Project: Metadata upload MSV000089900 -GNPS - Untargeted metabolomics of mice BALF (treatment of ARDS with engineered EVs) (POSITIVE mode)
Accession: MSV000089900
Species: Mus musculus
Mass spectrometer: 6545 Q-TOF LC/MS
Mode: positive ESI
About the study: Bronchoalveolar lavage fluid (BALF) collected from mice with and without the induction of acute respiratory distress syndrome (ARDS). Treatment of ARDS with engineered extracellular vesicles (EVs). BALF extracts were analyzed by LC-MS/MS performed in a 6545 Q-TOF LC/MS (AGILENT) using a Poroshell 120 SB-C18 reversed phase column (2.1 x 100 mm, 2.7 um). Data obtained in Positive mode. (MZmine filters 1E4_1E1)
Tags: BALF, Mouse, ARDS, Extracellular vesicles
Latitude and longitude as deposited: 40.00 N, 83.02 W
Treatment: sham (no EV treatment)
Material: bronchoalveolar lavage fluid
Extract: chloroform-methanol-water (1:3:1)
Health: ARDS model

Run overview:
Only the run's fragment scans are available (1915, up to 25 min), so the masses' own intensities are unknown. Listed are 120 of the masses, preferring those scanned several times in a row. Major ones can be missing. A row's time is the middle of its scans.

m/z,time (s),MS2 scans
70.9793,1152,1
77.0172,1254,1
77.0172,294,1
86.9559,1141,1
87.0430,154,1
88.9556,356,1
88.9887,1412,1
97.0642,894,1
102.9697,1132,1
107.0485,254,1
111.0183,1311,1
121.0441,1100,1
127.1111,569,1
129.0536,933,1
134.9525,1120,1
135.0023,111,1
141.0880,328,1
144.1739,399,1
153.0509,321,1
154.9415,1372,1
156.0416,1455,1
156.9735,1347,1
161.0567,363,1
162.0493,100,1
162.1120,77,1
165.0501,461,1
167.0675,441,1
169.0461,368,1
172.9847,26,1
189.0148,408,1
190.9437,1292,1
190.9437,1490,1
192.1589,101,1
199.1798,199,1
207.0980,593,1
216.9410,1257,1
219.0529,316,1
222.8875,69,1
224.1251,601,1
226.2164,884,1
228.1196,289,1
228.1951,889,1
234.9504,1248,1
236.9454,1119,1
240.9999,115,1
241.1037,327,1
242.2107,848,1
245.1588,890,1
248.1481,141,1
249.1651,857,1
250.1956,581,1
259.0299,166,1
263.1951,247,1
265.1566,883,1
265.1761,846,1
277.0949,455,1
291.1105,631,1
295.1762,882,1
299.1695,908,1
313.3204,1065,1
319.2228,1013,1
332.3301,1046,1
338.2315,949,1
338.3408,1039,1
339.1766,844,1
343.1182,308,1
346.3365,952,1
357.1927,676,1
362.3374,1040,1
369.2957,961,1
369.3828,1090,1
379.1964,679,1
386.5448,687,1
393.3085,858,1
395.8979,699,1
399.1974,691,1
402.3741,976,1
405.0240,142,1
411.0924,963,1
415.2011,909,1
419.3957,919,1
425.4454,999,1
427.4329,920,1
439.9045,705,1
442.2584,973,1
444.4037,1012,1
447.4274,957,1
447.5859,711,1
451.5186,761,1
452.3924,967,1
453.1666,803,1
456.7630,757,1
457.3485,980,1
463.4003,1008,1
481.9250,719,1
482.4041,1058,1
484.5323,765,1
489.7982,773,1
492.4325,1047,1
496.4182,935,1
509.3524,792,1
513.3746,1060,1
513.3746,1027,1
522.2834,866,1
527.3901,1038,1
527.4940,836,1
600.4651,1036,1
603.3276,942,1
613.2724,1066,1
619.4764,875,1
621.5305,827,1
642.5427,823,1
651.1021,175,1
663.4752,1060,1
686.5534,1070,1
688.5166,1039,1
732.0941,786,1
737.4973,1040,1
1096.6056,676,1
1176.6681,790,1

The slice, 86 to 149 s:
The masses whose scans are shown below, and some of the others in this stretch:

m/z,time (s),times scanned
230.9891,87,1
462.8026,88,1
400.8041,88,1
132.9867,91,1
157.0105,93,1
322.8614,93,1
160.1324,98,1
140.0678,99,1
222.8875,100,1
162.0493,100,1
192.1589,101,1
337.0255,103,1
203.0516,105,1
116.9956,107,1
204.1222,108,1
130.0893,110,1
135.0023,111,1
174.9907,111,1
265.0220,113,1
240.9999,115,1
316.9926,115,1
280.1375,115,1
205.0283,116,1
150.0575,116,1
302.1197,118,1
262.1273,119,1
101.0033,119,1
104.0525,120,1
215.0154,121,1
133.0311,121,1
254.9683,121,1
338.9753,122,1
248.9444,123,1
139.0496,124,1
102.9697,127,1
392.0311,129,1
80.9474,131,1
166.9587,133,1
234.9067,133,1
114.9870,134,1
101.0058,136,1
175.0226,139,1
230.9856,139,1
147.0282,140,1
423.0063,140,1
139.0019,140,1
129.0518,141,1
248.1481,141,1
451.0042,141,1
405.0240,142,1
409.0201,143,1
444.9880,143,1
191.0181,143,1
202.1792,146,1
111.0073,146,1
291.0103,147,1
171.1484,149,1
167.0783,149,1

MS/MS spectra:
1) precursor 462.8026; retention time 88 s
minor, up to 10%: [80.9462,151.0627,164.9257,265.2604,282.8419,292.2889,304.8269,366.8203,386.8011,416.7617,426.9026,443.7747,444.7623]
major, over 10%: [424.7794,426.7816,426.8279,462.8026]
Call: Reads as inorganic or metal-containing ion.

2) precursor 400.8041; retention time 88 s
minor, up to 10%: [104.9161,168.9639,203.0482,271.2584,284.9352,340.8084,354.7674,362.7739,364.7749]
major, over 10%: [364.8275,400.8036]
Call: Reads as inorganic or metal-containing ion. A better scan would help confirm this.

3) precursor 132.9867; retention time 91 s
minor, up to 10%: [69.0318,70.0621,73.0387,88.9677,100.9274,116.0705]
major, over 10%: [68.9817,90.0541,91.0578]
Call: Not annotated.

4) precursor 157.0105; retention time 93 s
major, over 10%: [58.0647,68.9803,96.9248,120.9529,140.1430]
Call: No confident match or formula.

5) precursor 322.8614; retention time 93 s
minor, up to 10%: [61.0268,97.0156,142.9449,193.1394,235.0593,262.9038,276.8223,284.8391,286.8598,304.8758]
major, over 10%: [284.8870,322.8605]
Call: Reads as inorganic or metal-containing ion.

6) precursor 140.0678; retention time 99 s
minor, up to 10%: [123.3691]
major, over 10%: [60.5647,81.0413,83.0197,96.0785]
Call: Tentative composition C5H11NNaO2+.
Structure candidates for C5H11NO2 [M+Na]+, most likely first: 0.30 VALINE, CC(C)C(N)C(=O)O; 0.70 something else
Fragment ions: 96.0785 C4H11NNa+ (CO2 lost)

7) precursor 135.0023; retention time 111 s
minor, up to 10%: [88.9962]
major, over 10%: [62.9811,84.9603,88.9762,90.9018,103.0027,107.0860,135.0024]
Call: Reads as inorganic or metal-containing ion.

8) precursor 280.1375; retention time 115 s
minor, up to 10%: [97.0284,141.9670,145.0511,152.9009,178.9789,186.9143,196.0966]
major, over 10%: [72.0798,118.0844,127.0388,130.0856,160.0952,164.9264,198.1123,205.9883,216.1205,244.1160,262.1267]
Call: Ion formula C11H22NO7+; adduct and structure open.
Fragment ions: 262.1267 C11H20NO6+ (H2O lost); 244.1160 C11H18NO5+ (2 H2O lost); 198.1123 C10H16NO3+; 196.0966 C10H14NO3+; 160.0952 C7H14NO3+; 130.0856 C6H12NO2+; 127.0388 C6H7O3+; 97.0284 C5H5O2+; 72.0798 C4H10N+

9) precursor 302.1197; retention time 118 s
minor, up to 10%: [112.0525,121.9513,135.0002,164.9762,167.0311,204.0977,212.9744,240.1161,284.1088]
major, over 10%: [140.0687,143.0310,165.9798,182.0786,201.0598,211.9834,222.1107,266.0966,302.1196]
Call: Likely formula C11H21NO7 ([M+Na]+, ion C11H21NNaO7+).

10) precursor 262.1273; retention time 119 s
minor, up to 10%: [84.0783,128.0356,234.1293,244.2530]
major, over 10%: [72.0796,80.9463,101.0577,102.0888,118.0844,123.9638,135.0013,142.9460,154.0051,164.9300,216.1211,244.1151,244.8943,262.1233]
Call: Precursor loses CH2O2 to 216.1211.

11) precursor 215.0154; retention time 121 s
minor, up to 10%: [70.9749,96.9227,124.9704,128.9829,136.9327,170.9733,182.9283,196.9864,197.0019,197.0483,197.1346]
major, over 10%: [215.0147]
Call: Reads as inorganic or metal-containing ion.

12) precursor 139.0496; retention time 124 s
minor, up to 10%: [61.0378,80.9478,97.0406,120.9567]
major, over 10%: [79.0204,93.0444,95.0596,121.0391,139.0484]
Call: [M+H]+ of C6H6N2O2, probably Urocanic acid, O=C(O)C=Cc1cnc[nH]1.
Structure candidates for C6H6N2O2 [M+H]+, most likely first: 0.83 Urocanic acid, O=C(O)C=Cc1cnc[nH]1; 0.17 something else
Fragment ions: 139.0484 precursor; 121.0391 C6H5N2O+ (H2O lost); 95.0596 C5H7N2+ (CO2 lost); 93.0444 C5H5N2+ (CH2O2 lost)

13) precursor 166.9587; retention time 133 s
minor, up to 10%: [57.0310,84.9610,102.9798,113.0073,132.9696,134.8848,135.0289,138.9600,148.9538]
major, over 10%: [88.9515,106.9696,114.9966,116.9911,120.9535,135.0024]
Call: Reads as inorganic or metal-containing ion.

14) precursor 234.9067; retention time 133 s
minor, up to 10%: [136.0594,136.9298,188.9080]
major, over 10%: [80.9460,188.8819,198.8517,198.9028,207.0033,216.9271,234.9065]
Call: Reads as inorganic or metal-containing ion.

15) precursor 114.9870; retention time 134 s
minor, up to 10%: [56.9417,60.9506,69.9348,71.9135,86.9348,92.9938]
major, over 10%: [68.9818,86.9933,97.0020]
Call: Reads as inorganic or metal-containing ion. A better scan would help confirm this.

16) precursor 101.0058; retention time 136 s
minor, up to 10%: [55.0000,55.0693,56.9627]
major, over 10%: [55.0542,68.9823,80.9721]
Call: Reads as inorganic or metal-containing ion.

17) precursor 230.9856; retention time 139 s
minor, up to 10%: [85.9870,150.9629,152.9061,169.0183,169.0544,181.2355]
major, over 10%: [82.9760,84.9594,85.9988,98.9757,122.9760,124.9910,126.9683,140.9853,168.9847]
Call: Reads as inorganic or metal-containing ion.

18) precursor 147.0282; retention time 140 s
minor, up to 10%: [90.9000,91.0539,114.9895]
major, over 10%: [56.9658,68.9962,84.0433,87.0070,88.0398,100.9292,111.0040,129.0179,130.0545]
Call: [M+H]+ of C5H6O5, probably Acetonedicarboxylic acid, O=C(O)CC(=O)CC(=O)O. A better scan would help confirm this.
Structure candidates for C5H6O5 [M+H]+, most likely first: 0.75 Acetonedicarboxylic acid, O=C(O)CC(=O)CC(=O)O; 0.25 something else
Fragment ions: 129.0179 C5H5O4+ (H2O lost); 87.0070 C3H3O3+ (C2H4O2 lost); 68.9962 C3HO2+ (C2H6O3 lost)

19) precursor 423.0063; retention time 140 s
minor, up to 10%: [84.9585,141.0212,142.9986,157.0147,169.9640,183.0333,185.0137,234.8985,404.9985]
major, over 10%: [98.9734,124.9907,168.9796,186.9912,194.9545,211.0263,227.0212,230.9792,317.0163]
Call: Reads as metal adduct ion.

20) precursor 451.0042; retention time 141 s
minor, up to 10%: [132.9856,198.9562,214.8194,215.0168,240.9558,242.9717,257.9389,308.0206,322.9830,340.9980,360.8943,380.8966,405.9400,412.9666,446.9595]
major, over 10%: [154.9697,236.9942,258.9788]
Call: Reads as inorganic or metal-containing ion.

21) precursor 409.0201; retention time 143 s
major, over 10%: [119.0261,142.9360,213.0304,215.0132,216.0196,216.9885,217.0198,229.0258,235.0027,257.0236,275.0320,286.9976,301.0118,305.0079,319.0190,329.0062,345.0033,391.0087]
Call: Reads as iron adduct ion (FeC16H17O9+).

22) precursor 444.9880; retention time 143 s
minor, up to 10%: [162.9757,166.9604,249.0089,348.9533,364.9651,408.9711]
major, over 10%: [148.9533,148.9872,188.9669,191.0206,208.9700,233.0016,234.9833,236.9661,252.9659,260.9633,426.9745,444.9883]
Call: Reads as inorganic or metal-containing ion.

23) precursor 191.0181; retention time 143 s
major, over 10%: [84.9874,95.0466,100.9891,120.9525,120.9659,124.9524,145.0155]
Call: Tentative composition C6H7O7+. A better scan would help confirm this. Some main peaks are unassigned, so the spectrum may be mixed.

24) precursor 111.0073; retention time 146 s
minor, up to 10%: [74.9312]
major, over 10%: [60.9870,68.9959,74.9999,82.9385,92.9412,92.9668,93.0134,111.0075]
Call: Tentative composition C5H3O3+. A better scan would help confirm this.

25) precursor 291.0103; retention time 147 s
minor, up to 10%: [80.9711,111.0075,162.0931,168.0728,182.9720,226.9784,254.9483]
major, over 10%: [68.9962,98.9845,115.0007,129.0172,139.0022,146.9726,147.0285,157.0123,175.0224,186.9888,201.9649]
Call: Likely formula C6H11O11P ([M+H]+, ion C6H12O11P+).
Fragment ions: 157.0123 C6H5O5+; 147.0285 C5H7O5+; 129.0172 C5H5O4+; 111.0075 C5H3O3+; 98.9845 H4O4P+; 68.9962 C3HO2+

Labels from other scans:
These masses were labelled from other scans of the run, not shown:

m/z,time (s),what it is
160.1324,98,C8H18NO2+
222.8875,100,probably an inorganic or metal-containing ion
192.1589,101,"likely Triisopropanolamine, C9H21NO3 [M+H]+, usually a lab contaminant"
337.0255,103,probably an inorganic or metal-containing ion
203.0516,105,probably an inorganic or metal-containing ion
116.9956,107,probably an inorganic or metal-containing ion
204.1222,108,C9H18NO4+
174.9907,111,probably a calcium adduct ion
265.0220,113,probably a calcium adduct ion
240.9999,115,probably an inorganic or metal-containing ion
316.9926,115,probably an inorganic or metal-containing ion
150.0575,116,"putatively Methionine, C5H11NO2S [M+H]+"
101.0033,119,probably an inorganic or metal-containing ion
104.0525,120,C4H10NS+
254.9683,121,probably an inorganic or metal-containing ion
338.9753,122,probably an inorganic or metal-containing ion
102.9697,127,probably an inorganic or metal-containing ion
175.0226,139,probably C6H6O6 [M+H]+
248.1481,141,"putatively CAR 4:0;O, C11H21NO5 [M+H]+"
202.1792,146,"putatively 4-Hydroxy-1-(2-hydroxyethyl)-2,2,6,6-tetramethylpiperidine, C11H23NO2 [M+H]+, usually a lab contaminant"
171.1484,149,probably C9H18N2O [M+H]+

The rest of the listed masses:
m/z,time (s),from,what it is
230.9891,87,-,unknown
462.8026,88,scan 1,probably an inorganic or metal-containing ion
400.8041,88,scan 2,probably an inorganic or metal-containing ion
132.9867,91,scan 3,unknown
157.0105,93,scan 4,unknown
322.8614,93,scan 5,probably an inorganic or metal-containing ion
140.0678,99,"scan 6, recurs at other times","tentatively C5H11NNaO2+ (perhaps background, or a peak's tail)"
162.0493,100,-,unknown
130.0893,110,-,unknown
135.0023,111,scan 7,probably an inorganic or metal-containing ion
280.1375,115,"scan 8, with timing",probably [M+H]+ of the molecule that gives 302.1197 (C11H21NO7)
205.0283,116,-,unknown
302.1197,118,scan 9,probably C11H21NO7 [M+Na]+
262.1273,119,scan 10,unknown
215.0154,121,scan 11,probably an inorganic or metal-containing ion
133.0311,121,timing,probably [M+H-NH3]+ of the molecule that gives 150.0575 (putatively Methionine)
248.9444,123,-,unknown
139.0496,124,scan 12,"likely Urocanic acid, C6H6N2O2 [M+H]+"
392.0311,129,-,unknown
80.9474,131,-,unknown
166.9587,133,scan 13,probably an inorganic or metal-containing ion
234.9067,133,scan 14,probably an inorganic or metal-containing ion
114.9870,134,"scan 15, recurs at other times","probably an inorganic or metal-containing ion (perhaps background, or a peak's tail)"
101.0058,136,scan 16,probably an inorganic or metal-containing ion
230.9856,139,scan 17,probably an inorganic or metal-containing ion
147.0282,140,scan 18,"likely Acetonedicarboxylic acid, C5H6O5 [M+H]+"
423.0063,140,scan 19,probably a metal adduct ion
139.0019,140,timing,probably [M+H-2H2O]+ of the molecule that gives 175.0226 (C6H6O6)
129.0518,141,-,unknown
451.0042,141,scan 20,probably an inorganic or metal-containing ion
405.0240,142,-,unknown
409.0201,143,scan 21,probably an iron adduct ion
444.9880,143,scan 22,probably an inorganic or metal-containing ion
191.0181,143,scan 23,tentatively C6H7O7+ (the spectrum may be mixed)
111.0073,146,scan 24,tentatively C5H3O3+
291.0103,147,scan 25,probably C6H11O11P [M+H]+
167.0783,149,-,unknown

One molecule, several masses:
- At 116 s, 2 masses probably come from one molecule, putatively Methionine (C5H11NO2S): 150.0575 [M+H]+ and 133.0311 [M+H-NH3]+.
- At 118 s, 2 masses probably come from one molecule, C11H21NO7: 302.1197 [M+Na]+ and 280.1375 [M+H]+.
- At 139 s, 2 masses probably come from one molecule, C6H6O6: 175.0226 [M+H]+ and 139.0019 [M+H-2H2O]+.